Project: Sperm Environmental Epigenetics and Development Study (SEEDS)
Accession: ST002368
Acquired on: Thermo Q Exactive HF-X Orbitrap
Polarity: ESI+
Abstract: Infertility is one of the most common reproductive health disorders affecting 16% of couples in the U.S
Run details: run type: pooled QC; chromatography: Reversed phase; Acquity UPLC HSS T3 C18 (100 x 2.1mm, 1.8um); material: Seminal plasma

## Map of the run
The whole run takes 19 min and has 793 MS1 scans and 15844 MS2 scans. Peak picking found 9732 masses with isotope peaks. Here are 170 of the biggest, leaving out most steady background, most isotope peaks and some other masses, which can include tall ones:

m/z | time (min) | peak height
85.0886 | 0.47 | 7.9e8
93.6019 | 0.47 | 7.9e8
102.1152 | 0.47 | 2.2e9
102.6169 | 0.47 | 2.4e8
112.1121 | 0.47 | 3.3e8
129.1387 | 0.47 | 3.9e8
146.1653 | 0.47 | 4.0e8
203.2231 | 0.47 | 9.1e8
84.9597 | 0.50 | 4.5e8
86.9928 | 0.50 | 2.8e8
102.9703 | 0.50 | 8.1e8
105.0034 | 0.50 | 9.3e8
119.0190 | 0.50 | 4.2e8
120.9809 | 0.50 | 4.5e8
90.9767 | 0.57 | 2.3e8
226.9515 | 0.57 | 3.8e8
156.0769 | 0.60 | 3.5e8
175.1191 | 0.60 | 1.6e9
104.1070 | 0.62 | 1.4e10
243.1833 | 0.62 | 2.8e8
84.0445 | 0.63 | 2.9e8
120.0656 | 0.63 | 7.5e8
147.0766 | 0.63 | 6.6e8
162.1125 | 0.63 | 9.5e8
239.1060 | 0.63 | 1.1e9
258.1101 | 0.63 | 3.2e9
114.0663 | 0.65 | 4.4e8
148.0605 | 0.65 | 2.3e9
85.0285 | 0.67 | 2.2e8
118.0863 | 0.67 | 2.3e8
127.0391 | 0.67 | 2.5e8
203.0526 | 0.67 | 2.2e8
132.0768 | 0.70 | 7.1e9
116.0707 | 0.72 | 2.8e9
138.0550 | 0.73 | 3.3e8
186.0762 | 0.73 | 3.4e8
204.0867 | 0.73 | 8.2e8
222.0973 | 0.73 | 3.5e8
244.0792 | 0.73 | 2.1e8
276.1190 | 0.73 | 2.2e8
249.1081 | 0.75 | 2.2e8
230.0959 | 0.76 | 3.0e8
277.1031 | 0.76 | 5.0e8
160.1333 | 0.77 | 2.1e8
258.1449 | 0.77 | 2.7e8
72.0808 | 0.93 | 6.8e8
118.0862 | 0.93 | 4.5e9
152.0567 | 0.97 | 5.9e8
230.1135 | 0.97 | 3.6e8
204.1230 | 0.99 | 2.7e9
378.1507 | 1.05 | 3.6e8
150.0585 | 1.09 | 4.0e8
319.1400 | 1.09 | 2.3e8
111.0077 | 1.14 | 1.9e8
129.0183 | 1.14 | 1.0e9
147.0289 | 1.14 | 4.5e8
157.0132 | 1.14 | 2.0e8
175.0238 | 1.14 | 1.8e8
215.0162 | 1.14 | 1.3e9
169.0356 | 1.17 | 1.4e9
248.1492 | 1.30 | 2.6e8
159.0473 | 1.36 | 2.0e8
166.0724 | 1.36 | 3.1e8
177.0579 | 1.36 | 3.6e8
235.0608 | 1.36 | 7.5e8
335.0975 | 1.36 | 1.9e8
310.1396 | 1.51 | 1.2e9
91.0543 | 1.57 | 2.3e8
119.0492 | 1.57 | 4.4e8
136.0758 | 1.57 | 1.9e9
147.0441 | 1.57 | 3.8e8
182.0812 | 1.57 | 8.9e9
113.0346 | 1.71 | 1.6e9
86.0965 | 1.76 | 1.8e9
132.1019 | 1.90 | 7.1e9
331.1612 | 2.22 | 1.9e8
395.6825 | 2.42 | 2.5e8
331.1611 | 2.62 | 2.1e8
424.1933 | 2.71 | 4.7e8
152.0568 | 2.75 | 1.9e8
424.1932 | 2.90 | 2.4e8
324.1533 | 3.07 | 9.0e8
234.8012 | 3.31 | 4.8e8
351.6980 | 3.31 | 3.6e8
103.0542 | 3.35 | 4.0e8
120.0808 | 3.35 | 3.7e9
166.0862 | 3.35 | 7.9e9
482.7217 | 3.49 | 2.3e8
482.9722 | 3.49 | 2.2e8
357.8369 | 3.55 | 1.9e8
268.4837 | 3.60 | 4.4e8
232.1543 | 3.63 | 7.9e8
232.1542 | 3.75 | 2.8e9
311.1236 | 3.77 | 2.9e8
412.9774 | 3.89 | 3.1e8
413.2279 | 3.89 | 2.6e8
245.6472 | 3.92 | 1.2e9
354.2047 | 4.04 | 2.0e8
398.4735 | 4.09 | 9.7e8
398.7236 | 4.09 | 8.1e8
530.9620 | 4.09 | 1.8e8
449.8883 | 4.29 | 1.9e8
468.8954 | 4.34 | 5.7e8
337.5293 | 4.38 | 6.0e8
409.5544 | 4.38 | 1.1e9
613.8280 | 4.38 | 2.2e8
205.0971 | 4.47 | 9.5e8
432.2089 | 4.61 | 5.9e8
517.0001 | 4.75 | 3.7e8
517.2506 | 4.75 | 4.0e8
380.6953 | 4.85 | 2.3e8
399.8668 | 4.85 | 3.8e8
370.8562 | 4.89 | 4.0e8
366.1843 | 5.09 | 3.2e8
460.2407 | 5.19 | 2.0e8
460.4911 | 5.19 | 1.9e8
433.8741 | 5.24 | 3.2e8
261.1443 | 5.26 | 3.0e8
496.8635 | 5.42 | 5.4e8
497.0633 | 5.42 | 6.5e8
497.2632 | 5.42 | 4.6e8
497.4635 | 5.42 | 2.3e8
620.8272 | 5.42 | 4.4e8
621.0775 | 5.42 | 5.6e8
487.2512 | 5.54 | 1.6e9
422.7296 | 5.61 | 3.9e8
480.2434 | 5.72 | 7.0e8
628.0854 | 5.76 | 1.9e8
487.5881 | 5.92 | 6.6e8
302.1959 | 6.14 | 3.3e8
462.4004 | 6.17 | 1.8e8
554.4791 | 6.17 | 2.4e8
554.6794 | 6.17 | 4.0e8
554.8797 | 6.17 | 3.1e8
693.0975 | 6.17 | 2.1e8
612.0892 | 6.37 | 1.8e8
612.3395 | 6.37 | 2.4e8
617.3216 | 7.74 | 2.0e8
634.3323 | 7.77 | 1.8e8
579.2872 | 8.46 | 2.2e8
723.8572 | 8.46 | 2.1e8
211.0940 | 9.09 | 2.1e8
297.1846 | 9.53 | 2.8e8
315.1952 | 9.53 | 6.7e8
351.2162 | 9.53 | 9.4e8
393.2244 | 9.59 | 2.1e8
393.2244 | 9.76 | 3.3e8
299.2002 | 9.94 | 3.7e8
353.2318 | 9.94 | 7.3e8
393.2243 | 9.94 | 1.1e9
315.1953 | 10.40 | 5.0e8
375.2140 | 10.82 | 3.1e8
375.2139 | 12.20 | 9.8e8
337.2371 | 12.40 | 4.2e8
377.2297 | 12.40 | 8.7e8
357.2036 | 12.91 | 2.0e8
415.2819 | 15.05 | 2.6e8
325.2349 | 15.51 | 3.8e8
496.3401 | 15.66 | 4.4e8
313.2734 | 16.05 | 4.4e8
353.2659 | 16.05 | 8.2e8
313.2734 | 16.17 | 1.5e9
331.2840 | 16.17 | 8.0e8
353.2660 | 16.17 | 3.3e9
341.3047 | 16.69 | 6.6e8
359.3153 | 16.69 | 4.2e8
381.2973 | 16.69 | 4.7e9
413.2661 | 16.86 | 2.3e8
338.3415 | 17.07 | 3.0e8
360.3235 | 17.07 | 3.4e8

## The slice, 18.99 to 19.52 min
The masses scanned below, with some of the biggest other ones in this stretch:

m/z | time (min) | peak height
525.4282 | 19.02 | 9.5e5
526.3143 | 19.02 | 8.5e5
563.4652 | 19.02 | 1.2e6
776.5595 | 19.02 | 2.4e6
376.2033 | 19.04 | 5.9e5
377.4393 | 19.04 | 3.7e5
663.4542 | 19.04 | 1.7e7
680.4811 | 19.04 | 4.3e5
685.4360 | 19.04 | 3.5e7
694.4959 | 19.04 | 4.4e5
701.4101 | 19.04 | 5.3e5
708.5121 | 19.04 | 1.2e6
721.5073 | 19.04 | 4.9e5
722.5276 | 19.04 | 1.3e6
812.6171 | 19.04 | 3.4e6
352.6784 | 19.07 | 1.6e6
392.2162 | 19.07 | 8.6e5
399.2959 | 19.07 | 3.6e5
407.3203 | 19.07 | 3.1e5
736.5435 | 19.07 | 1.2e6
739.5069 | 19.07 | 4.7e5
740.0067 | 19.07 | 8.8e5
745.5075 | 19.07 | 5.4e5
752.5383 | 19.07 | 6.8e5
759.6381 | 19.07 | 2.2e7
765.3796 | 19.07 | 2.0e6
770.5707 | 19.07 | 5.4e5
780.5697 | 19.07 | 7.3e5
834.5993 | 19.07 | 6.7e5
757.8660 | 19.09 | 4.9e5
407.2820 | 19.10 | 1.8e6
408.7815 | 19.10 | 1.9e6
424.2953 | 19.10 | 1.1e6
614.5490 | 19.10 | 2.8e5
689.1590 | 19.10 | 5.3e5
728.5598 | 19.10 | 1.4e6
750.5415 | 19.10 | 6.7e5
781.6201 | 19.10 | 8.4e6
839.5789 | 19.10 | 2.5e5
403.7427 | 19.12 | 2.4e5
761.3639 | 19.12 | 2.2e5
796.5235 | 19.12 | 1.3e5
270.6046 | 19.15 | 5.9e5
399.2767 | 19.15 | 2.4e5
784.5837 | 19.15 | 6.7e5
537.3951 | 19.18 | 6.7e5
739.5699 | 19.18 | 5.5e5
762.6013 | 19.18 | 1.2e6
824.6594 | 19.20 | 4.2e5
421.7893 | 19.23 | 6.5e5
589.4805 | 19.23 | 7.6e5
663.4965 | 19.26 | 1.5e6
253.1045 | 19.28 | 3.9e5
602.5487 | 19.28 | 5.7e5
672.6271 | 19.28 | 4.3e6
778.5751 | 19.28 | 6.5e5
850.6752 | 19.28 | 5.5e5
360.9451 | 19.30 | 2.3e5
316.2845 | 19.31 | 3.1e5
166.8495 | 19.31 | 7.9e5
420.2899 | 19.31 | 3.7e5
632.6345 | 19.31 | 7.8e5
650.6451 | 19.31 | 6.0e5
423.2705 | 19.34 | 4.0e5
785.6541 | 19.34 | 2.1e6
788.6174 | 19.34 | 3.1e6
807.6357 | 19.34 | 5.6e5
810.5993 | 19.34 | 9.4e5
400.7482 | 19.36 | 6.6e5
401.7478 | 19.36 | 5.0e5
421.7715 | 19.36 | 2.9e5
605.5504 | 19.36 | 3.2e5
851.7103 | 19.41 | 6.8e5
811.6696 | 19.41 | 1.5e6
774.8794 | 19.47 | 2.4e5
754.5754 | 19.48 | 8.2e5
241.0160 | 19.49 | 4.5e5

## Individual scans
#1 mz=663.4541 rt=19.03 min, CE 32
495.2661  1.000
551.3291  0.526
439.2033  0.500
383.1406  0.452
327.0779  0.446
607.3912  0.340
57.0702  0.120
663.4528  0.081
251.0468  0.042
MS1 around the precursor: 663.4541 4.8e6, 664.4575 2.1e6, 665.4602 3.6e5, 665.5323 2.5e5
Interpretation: The ion is C42H64O4P+. Confidence 1.00. Likely class: Organic phosphoric acids and derivatives.
Annotated peaks: 57.0702: C4H9+ | 251.0468: C12H12O4P+ | 327.0779: C18H16O4P+ | 383.1406: C22H24O4P+ | 439.2033: C26H32O4P+ | 495.2661: C30H40O4P+ | 551.3291: C34H48O4P+ | 607.3912: C38H56O4P+ loss of C4H8 | 663.4528: C42H64O4P+ precursor

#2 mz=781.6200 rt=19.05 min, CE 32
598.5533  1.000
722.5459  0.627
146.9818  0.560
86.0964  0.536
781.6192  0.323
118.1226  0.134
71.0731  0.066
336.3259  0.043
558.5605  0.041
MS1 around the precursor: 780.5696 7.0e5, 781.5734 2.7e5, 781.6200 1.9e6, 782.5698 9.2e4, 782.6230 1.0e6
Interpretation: Likely formula C43H87N2O6P ([M+Na]+, ion C43H87N2NaO6P+). Confidence 0.97. Likely class: Sphingolipids.
Annotated peaks: 86.0964: C5H12N+ | 118.1226: C6H16NO+ | 146.9818: C2H5NaO4P+ | 336.3259: C22H42NO+ | 598.5533: C38H73NNaO2+ | 722.5459: C40H78NNaO6P+ loss of C3H9N | 781.6192: C43H87N2NaO6P+ precursor

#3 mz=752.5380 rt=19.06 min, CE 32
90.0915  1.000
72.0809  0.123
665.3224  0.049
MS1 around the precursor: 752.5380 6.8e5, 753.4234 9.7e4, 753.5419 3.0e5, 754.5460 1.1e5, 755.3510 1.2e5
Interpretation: Tentatively the lipid PE O-36:3 (C41H78NO7P, [M+Na]+). The selected precursor is its M+2 isotope peak. Confidence 0.59.

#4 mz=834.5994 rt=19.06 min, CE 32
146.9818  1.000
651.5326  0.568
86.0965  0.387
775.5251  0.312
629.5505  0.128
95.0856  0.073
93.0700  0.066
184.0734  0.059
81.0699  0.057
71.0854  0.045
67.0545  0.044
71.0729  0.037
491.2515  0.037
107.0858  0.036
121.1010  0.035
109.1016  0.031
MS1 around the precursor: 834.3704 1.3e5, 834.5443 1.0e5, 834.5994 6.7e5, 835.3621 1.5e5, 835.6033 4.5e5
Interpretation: Likely formula C46H86NO8P ([M+Na]+, ion C46H86NNaO8P+). Confidence 0.83. Likely class: Glycerophospholipids.
Annotated peaks: 67.0545: C5H7+ | 71.0854: C5H11+ | 81.0699: C6H9+ | 86.0965: C5H12N+ | 93.0700: C7H9+ | 95.0856: C7H11+ | 146.9818: C2H5NaO4P+ | 775.5251: C43H77NaO8P+ loss of C3H9N

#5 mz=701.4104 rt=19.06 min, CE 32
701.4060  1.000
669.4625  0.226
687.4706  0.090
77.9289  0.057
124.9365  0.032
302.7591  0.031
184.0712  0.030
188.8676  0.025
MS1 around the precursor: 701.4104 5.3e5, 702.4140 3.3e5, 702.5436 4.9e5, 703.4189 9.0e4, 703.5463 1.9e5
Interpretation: Appears at about the same time as scan 1, and the two masses fit one molecule, C42H63O4P, as [M+H]+ there and [M+K]+ here. So this ion is probably C42H63KO4P+.

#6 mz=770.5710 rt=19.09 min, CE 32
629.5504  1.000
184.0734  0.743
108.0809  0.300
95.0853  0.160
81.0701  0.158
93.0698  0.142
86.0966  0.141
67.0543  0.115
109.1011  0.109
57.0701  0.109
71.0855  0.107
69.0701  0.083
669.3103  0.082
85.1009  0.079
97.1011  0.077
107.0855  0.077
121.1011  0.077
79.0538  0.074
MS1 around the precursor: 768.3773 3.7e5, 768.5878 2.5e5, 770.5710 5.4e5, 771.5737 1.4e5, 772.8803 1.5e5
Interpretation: The ion is C43H81NO8P+. Confidence 0.99. Likely class: Glycerophospholipids.
Annotated peaks: 57.0701: C4H9+ | 67.0543: C5H7+ | 69.0701: C5H9+ | 71.0855: C5H11+ | 79.0538: C6H7+ | 81.0701: C6H9+ | 85.1009: C6H13+ | 86.0966: C5H12N+ | 93.0698: C7H9+ | 95.0853: C7H11+ | 97.1011: C7H13+ | 107.0855: C8H11+ | 108.0809: C7H10N+ | 109.1011: C8H13+ | 121.1011: C9H13+ | 184.0734: C5H15NO4P+ | 629.5504: C41H73O4+

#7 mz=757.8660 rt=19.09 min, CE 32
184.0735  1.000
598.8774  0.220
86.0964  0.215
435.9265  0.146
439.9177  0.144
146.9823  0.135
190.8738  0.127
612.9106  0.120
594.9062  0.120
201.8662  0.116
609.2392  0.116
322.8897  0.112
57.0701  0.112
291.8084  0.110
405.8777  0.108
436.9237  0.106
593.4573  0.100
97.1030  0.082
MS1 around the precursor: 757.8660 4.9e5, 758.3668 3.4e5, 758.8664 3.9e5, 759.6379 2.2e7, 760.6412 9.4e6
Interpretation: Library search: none. No confident formula. Fragments with one fitting formula: 86.0964 C5H12N+, 57.0701 C4H9+.

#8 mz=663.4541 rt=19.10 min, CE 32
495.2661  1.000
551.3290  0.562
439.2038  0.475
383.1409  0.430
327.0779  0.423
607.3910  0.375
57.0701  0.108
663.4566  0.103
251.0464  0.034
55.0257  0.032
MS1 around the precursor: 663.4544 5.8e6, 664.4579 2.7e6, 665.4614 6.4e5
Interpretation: The ion is C42H64O4P+. Confidence 1.00. Likely class: Organic phosphoric acids and derivatives.
Annotated peaks: 57.0701: C4H9+ | 327.0779: C18H16O4P+ | 383.1409: C22H24O4P+ | 439.2038: C26H32O4P+ | 495.2661: C30H40O4P+ | 551.3290: C34H48O4P+ | 607.3910: C38H56O4P+ loss of C4H8 | 663.4566: C42H64O4P+ precursor

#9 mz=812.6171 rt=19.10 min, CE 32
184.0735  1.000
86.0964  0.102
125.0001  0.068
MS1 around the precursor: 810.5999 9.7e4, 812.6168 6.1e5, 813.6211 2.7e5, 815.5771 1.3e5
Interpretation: Elutes with scan 4, and the two masses fit one molecule, C46H86NO8P, as [M+Na]+ there and [M+H]+ here. Fragments are those of a phosphatidylcholine. Mass fits PC 38:3, C46H86NO8P, as [M+H]+.
Annotated peaks: 86.0964: C5H12N+ | 125.0001: C2H6O4P+ | 184.0735: C5H15NO4P+

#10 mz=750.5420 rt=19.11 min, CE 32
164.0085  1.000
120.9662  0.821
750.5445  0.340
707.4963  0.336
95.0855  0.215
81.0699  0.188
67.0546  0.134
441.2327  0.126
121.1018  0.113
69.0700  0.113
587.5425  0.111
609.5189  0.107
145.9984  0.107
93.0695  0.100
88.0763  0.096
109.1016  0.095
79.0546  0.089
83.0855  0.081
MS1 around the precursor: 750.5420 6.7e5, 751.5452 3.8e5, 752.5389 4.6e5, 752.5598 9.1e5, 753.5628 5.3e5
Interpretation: The ion is C41H78NNaO7P+. Confidence 0.94. Likely class: Glycerophospholipids.
Annotated peaks: 67.0546: C5H7+ | 69.0700: C5H9+ | 79.0546: C6H7+ | 81.0699: C6H9+ | 83.0855: C6H11+ | 88.0763: C4H10NO+ | 93.0695: C7H9+ | 95.0855: C7H11+ | 109.1016: C8H13+ | 121.1018: C9H13+ | 145.9984: C2H6NNaO3P+ | 164.0085: C2H8NNaO4P+ | 750.5445: C41H78NNaO7P+ precursor

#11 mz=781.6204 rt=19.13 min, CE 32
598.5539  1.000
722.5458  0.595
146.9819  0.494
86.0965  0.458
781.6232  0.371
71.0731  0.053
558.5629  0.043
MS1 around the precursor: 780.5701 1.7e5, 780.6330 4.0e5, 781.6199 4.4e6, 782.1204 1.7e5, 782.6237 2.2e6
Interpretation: The ion is C43H87N2NaO6P+. Confidence 0.97.
Annotated peaks: 86.0965: C5H12N+ | 146.9819: C2H5NaO4P+ | 558.5629: C38H72NO+ | 598.5539: C38H73NNaO2+ | 722.5458: C40H78NNaO6P+ loss of C3H9N | 781.6232: C43H87N2NaO6P+ precursor

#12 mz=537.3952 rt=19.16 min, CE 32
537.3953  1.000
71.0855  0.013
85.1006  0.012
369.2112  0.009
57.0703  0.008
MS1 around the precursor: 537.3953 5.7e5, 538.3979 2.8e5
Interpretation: Ion formula probably C35H53O4+. Confidence 0.54.
Annotated peaks: 57.0703: C4H9+ | 71.0855: C5H11+ | 85.1006: C6H13+ | 537.3953: C35H53O4+ precursor

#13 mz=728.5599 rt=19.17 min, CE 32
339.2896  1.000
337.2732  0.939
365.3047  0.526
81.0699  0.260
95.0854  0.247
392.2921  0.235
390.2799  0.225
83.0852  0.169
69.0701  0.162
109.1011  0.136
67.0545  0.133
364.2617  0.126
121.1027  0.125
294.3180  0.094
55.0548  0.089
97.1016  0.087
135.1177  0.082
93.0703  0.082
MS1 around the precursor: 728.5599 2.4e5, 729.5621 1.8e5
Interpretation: Likely formula C41H78NO7P ([M+H]+, ion C41H79NO7P+). Confidence 0.96.
Annotated peaks: 55.0548: C4H7+ | 67.0545: C5H7+ | 69.0701: C5H9+ | 81.0699: C6H9+ | 83.0852: C6H11+ | 93.0703: C7H9+ | 95.0854: C7H11+ | 97.1016: C7H13+ | 109.1011: C8H13+ | 135.1177: C10H15+ | 337.2732: C21H37O3+ | 339.2896: C21H39O3+ | 364.2617: C18H39NO4P+ | 365.3047: C23H41O3+ | 390.2799: C27H36NO+ | 392.2921: C20H43NO4P+

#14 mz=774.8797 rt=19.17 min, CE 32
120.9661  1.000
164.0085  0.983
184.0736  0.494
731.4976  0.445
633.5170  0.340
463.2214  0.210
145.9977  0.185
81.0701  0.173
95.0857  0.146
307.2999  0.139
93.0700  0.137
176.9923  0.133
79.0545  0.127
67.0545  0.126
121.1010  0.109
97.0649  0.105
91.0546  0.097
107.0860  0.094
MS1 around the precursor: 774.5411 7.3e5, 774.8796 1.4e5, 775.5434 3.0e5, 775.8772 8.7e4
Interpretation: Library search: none. No confident formula. Fragments with one fitting formula: 121.1010 C9H13+, 107.0860 C8H11+, 97.0649 C6H9O+, 95.0857 C7H11+, 93.0700 C7H9+, 91.0546 C7H7+, 81.0701 C6H9+, 79.0545 C6H7+, 67.0545 C5H7+. The spectrum may be mixed.

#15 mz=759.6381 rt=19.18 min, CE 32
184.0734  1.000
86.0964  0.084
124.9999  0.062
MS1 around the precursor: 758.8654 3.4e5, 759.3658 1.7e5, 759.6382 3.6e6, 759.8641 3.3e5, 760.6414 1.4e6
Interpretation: Comes out with scan 2, and together they fit one molecule, C43H87N2O6P, as [M+Na]+ there and [M+H]+ here. sphingomyelin; SM 38:1;O2; C43H87N2O6P; [M+H]+.
Annotated peaks: 86.0964: C5H12N+ | 124.9999: C2H6O4P+ | 184.0734: C5H15NO4P+

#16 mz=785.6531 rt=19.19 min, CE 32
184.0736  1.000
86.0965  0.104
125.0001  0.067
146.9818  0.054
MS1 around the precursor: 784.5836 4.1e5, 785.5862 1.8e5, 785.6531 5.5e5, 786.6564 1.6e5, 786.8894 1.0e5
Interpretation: [M+H]+ of SM 40:2;O2, C45H89N2O6P. Confidence 0.98.
Annotated peaks: 86.0965: C5H12N+ | 125.0001: C2H6O4P+ | 184.0736: C5H15NO4P+

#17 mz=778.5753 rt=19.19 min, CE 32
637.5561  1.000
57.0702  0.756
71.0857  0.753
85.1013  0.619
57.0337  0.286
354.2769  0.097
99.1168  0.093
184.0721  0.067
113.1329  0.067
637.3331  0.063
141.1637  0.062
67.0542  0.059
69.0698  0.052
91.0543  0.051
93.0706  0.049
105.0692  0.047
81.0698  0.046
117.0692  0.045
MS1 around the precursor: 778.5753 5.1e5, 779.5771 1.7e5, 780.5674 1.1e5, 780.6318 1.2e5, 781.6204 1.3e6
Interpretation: The ion is C45H81NO7P+. Confidence 0.91.
Annotated peaks: 57.0337: C3H5O+ | 57.0702: C4H9+ | 67.0542: C5H7+ | 69.0698: C5H9+ | 71.0857: C5H11+ | 81.0698: C6H9+ | 85.1013: C6H13+ | 91.0543: C7H7+ | 93.0706: C7H9+ | 99.1168: C7H15+ | 105.0692: C8H9+ | 113.1329: C8H17+ | 117.0692: C9H9+ | 141.1637: C10H21+ | 354.2769: C17H41NO4P+ | 637.5561: C43H73O3+

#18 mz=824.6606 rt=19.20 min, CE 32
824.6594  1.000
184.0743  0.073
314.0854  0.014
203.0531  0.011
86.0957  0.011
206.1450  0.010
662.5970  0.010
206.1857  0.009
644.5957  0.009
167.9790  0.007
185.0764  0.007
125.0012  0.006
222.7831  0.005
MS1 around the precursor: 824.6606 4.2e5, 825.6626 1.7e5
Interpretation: The ion is C45H92N3NaO6P+. This ion alone may not settle the call. Confidence 0.91.
Annotated peaks: 86.0957: C5H12N+ | 206.1857: C9H24N3O2+ | 824.6594: C45H92N3NaO6P+ precursor

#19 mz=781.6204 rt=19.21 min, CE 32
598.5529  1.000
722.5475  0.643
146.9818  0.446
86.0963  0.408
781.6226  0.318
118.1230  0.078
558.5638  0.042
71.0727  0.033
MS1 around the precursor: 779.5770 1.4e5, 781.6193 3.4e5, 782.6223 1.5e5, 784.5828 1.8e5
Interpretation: Appears at about the same time as scan 15, and the two masses fit one molecule, C43H87N2O6P, as [M+H]+ there and [M+Na]+ here. So this ion is probably C43H87N2NaO6P+.
Annotated peaks: 86.0963: C5H12N+ | 118.1230: C6H16NO+ | 146.9818: C2H5NaO4P+ | 598.5529: C38H73NNaO2+ | 722.5475: C40H78NNaO6P+ loss of C3H9N | 781.6226: C43H87N2NaO6P+ precursor

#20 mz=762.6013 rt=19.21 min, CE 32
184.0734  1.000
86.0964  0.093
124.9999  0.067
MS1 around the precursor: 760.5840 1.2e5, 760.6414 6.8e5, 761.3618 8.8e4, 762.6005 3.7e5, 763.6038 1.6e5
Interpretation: Level 3: PC 34:0 | C42H84NO8P | [M+H]+.
Annotated peaks: 86.0964: C5H12N+ | 124.9999: C2H6O4P+ | 184.0734: C5H15NO4P+

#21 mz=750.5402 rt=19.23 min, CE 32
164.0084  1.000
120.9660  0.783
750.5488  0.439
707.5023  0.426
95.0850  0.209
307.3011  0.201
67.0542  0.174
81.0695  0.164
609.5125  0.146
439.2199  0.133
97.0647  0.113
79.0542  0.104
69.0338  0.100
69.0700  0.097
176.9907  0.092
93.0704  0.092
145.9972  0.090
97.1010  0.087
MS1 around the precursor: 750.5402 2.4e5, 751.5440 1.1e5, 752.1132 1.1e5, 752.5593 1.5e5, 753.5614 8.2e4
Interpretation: Comes out with scan 13, and the two masses fit one molecule, C41H78NO7P, as [M+H]+ there and [M+Na]+ here. That would make the ion C41H78NNaO7P+.
Annotated peaks: 67.0542: C5H7+ | 69.0338: C4H5O+ | 69.0700: C5H9+ | 79.0542: C6H7+ | 81.0695: C6H9+ | 93.0704: C7H9+ | 95.0850: C7H11+ | 97.0647: C6H9O+ | 97.1010: C7H13+ | 145.9972: C2H6NNaO3P+ | 164.0084: C2H8NNaO4P+ | 750.5488: C41H78NNaO7P+ precursor

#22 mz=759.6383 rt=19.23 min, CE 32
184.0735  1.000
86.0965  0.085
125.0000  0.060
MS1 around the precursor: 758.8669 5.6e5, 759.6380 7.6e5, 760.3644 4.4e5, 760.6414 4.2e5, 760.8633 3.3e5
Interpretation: Appears at about the same time as scan 2, and the two masses fit one molecule, C43H87N2O6P, as [M+Na]+ there and [M+H]+ here. [M+H]+ of SM 38:1;O2, C43H87N2O6P. Confidence 0.95.
Annotated peaks: 86.0965: C5H12N+ | 125.0000: C2H6O4P+ | 184.0735: C5H15NO4P+

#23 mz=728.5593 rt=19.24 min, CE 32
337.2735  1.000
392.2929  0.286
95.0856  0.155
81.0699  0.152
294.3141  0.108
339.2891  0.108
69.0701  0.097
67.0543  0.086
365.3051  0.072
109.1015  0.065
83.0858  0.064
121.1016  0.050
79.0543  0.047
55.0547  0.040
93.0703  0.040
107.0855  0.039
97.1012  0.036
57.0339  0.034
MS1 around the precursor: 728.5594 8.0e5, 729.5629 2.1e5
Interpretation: The ion is C41H79NO7P+. Confidence 1.00. Likely class: Glycerophospholipids.
Annotated peaks: 55.0547: C4H7+ | 67.0543: C5H7+ | 69.0701: C5H9+ | 79.0543: C6H7+ | 81.0699: C6H9+ | 83.0858: C6H11+ | 95.0856: C7H11+ | 109.1015: C8H13+ | 121.1016: C9H13+ | 337.2735: C21H37O3+ | 339.2891: C21H39O3+ | 365.3051: C23H41O3+ | 392.2929: C20H43NO4P+

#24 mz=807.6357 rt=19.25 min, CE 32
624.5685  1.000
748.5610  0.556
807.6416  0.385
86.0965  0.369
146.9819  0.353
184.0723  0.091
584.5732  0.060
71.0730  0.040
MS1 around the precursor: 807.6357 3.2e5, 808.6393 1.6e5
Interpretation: Appears at about the same time as scan 16, and together they fit one molecule, C45H89N2O6P, as [M+H]+ there and [M+Na]+ here. [M+Na]+ of SM 40:2;O2, C45H89N2O6P. Confidence 0.93.
Annotated peaks: 86.0965: C5H12N+ | 146.9819: C2H5NaO4P+ | 584.5732: C38H75NNaO+ | 624.5685: C40H75NNaO2+ | 748.5610: C42H80NNaO6P+ loss of C3H9N | 807.6416: C45H89N2NaO6P+ precursor

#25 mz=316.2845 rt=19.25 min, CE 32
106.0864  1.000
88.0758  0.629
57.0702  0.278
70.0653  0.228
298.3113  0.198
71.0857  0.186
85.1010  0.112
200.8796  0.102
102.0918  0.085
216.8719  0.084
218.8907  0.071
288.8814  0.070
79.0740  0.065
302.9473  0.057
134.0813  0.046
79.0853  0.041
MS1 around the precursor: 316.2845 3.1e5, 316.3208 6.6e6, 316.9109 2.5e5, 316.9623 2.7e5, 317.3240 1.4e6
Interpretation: The ion is C18H38NO3+. Confidence 1.00.
Annotated peaks: 57.0702: C4H9+ | 70.0653: C4H8N+ | 71.0857: C5H11+ | 85.1010: C6H13+ | 88.0758: C4H10NO+ | 102.0918: C5H12NO+ | 106.0864: C4H12NO2+ | 134.0813: C5H12NO3+
Ranked candidates for C18H37NO3 [M+H]+: N,N-bis(2-hydroxyethyl)tetradecanamide, CCCCCCCCCCCCCC(=O)N(CCO)CCO, p=25% | other, p=75%

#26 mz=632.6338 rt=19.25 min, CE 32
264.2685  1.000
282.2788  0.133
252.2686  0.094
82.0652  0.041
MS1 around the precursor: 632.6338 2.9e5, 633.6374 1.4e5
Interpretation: ceramide; Cer 18:1;O2/24:0; C42H83NO3; [M+H-H2O]+.
Annotated peaks: 82.0652: C5H8N+ | 252.2686: C17H34N+ | 264.2685: C18H34N+ | 282.2788: C18H36NO+

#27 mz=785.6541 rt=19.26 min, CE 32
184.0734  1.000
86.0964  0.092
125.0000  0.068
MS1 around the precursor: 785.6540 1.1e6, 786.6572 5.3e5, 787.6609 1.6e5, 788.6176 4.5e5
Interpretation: sphingomyelin; SM 40:2;O2; C45H89N2O6P; [M+H]+.
Annotated peaks: 86.0964: C5H12N+ | 125.0000: C2H6O4P+ | 184.0734: C5H15NO4P+

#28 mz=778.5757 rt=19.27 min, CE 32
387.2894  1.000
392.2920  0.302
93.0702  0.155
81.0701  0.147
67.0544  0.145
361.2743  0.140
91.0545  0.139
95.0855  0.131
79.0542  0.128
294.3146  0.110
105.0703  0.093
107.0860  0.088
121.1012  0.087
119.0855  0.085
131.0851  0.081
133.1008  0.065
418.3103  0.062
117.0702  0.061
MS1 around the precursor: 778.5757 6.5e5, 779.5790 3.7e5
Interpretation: Likely formula C45H80NO7P ([M+H]+, ion C45H81NO7P+). Confidence 0.98. Likely class: Glycerophospholipids.
Annotated peaks: 67.0544: C5H7+ | 79.0542: C6H7+ | 81.0701: C6H9+ | 91.0545: C7H7+ | 93.0702: C7H9+ | 95.0855: C7H11+ | 105.0703: C8H9+ | 107.0860: C8H11+ | 117.0702: C9H9+ | 119.0855: C9H11+ | 121.1012: C9H13+ | 131.0851: C10H11+ | 133.1008: C10H13+ | 361.2743: C23H37O3+ | 387.2894: C25H39O3+ | 392.2920: C20H43NO4P+ | 418.3103: C29H40NO+

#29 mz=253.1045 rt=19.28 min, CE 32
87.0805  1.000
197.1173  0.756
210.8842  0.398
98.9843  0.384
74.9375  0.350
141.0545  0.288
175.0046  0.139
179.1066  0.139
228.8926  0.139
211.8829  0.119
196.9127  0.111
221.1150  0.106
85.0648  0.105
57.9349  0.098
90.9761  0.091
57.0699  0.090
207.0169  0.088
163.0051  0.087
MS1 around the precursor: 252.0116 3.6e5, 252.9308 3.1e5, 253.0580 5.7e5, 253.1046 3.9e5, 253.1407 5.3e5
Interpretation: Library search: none. No confident formula. Fragments with one fitting formula: 141.0545 C7H9O3+, 87.0805 C5H11O+, 85.0648 C5H9O+, 57.0699 C4H9+. The spectrum may be mixed.

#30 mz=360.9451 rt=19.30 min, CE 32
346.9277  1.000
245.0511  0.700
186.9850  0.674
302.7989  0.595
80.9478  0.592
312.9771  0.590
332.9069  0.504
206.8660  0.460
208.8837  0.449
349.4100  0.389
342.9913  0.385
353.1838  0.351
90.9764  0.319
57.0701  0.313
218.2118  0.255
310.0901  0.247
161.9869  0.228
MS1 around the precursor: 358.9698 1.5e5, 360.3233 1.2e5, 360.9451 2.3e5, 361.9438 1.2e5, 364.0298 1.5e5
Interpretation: Likely inorganic or metal-containing ion. Confidence 0.65.

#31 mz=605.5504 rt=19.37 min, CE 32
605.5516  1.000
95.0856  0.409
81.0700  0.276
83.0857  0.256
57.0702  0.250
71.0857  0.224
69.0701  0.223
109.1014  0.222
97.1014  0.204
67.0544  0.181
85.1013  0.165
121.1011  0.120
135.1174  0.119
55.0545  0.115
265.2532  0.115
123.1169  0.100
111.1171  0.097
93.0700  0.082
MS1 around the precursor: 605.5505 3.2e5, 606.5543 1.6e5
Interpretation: The ion is C39H73O4+. Confidence 1.00. Likely class: Glycerolipids.
Annotated peaks: 55.0545: C4H7+ | 57.0702: C4H9+ | 67.0544: C5H7+ | 69.0701: C5H9+ | 71.0857: C5H11+ | 81.0700: C6H9+ | 83.0857: C6H11+ | 85.1013: C6H13+ | 93.0700: C7H9+ | 95.0856: C7H11+ | 97.1014: C7H13+ | 109.1014: C8H13+ | 111.1171: C8H15+ | 121.1011: C9H13+ | 123.1169: C9H15+ | 135.1174: C10H15+ | 265.2532: C18H33O+ | 605.5516: C39H73O4+ precursor

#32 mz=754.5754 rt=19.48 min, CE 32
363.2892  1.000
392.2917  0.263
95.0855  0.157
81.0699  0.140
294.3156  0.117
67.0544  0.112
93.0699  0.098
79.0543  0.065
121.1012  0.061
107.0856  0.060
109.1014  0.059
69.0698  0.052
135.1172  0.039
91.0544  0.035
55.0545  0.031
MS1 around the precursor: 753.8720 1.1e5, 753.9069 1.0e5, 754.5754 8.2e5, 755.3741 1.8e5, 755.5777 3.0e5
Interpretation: The ion is C43H81NO7P+. Confidence 1.00. Likely class: Glycerophospholipids.
Annotated peaks: 67.0544: C5H7+ | 69.0698: C5H9+ | 79.0543: C6H7+ | 81.0699: C6H9+ | 93.0699: C7H9+ | 95.0855: C7H11+ | 107.0856: C8H11+ | 109.1014: C8H13+ | 121.1012: C9H13+ | 294.3156: C20H40N+ | 363.2892: C23H39O3+ | 392.2917: C20H43NO4P+

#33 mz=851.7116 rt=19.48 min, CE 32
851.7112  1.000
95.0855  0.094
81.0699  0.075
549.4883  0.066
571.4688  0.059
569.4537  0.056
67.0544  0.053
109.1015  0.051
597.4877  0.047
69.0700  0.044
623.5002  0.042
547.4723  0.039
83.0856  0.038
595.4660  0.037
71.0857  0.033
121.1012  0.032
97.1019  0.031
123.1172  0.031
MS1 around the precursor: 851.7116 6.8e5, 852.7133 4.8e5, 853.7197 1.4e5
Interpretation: Likely formula C53H96O6 ([M+Na]+, ion C53H96NaO6+). Confidence 0.96. Likely class: Glycerolipids.
Annotated peaks: 67.0544: C5H7+ | 69.0700: C5H9+ | 71.0857: C5H11+ | 81.0699: C6H9+ | 83.0856: C6H11+ | 95.0855: C7H11+ | 97.1019: C7H13+ | 109.1015: C8H13+ | 121.1012: C9H13+ | 123.1172: C9H15+ | 547.4723: C35H63O4+ | 549.4883: C35H65O4+ | 569.4537: C35H62NaO4+ | 571.4688: C35H64NaO4+ | 623.5002: C39H68NaO4+ | 851.7112: C53H96NaO6+ precursor

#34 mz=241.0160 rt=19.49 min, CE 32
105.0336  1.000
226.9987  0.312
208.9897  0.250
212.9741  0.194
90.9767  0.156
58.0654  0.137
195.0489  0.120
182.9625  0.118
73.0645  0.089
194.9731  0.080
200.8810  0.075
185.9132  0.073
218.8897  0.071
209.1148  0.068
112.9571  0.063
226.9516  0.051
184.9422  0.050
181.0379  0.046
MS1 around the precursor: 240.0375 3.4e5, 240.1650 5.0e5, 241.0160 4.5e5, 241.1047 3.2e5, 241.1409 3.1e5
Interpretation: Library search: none. No confident formula. The spectrum may be mixed.

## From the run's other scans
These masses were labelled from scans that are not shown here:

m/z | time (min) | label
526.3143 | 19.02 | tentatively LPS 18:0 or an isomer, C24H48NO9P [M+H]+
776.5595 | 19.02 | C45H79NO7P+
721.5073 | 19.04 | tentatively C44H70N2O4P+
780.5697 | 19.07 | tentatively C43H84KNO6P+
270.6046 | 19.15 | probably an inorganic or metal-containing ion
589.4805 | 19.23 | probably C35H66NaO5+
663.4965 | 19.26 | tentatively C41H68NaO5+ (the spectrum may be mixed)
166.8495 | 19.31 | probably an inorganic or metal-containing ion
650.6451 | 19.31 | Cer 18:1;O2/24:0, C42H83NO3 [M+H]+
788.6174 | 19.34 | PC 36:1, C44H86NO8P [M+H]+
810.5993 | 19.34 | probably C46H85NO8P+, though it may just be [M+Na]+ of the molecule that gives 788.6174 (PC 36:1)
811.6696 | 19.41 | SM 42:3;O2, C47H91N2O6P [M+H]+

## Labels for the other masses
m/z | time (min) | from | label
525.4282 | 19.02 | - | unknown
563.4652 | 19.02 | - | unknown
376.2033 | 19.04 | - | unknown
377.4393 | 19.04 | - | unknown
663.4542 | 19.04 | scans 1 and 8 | C42H64O4P+, which with 685.4360, 680.4811 and 701.4101 fits [M+H]+ of C42H63O4P
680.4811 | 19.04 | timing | probably [M+NH4]+ of the molecule that gives 663.4542 (C42H63O4P)
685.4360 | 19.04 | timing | probably [M+Na]+ of the molecule that gives 663.4542 (C42H63O4P)
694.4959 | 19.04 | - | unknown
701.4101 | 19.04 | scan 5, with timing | probably [M+K]+ of the molecule that gives 663.4542 (C42H63O4P)
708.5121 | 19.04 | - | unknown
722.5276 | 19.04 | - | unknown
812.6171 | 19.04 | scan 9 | PC 38:3, C46H86NO8P [M+H]+
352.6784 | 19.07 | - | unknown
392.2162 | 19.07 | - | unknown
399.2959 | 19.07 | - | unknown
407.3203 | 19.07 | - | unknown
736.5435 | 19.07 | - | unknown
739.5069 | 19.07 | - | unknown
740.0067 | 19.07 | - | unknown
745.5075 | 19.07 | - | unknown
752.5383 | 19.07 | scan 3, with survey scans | probably an isotope peak of 750.5415
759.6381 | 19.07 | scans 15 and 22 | SM 38:1;O2, C43H87N2O6P [M+H]+
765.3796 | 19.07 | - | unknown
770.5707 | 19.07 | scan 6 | C43H81NO8P+
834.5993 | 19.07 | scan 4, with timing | probably [M+Na]+ of the molecule that gives 812.6171 (PC 38:3)
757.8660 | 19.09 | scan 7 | unknown
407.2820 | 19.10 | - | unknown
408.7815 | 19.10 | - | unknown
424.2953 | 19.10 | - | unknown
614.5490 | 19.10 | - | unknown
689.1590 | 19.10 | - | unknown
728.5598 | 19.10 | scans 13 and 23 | probably C41H78NO7P [M+H]+
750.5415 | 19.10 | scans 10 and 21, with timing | probably [M+Na]+ of the molecule that gives 728.5598 (C41H78NO7P)
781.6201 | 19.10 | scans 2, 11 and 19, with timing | probably [M+Na]+ of the molecule that gives 759.6381 (SM 38:1;O2)
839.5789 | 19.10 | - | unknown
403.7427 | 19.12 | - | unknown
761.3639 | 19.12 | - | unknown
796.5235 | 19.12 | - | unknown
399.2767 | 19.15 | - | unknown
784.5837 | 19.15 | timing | probably [M+Na]+ of the molecule that gives 762.6013 (PC 34:0)
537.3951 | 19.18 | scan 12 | tentatively C35H53O4+
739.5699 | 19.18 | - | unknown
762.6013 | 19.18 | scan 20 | PC 34:0, C42H84NO8P [M+H]+
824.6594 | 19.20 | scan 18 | probably C45H92N3NaO6P+
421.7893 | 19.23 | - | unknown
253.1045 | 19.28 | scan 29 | unknown
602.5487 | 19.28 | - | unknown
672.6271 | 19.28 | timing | probably [M+Na]+ of the molecule that gives 650.6451 (Cer 18:1;O2/24:0)
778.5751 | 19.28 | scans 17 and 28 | probably C45H80NO7P [M+H]+
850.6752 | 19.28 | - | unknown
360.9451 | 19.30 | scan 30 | probably an inorganic or metal-containing ion
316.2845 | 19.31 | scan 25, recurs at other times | C18H38NO3+ (perhaps background, or a peak's tail)
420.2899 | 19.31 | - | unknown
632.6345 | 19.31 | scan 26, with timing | probably [M+H-H2O]+ of the molecule that gives 650.6451 (Cer 18:1;O2/24:0)
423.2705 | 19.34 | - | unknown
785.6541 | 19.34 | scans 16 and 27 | SM 40:2;O2, C45H89N2O6P [M+H]+
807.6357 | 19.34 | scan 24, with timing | probably [M+Na]+ of the molecule that gives 785.6541 (SM 40:2;O2)
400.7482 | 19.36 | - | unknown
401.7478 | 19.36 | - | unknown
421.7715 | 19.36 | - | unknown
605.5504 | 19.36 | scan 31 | C39H73O4+
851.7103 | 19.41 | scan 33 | probably C53H96O6 [M+Na]+
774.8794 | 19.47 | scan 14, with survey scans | probably an isotope peak of 772.8826
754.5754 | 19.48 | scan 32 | C43H81NO7P+
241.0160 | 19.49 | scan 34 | unknown

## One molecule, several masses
- At 19.04 min, 2 masses probably come from one molecule, PC 38:3 (C46H86NO8P): 812.6171 [M+H]+ and 834.5993 [M+Na]+.
- At 19.04 min, 4 masses probably come from one molecule, C42H63O4P: 663.4542 [M+H]+, 685.4360 [M+Na]+, 680.4811 [M+NH4]+ and 701.4101 [M+K]+.
- At 19.07 min, 2 masses probably come from one molecule, SM 38:1;O2 (C43H87N2O6P): 759.6381 [M+H]+ and 781.6201 [M+Na]+.
- At 19.10 min, 2 masses probably come from one molecule, C41H78NO7P: 728.5598 [M+H]+ and 750.5415 [M+Na]+.
- At 19.18 min, 2 masses probably come from one molecule, PC 34:0 (C42H84NO8P): 762.6013 [M+H]+ and 784.5837 [M+Na]+.
- At 19.31 min, 3 masses probably come from one molecule, Cer 18:1;O2/24:0 (C42H83NO3): 650.6451 [M+H]+, 672.6271 [M+Na]+ and 632.6345 [M+H-H2O]+.
- At 19.34 min, 2 masses probably come from one molecule, SM 40:2;O2 (C45H89N2O6P): 785.6541 [M+H]+ and 807.6357 [M+Na]+.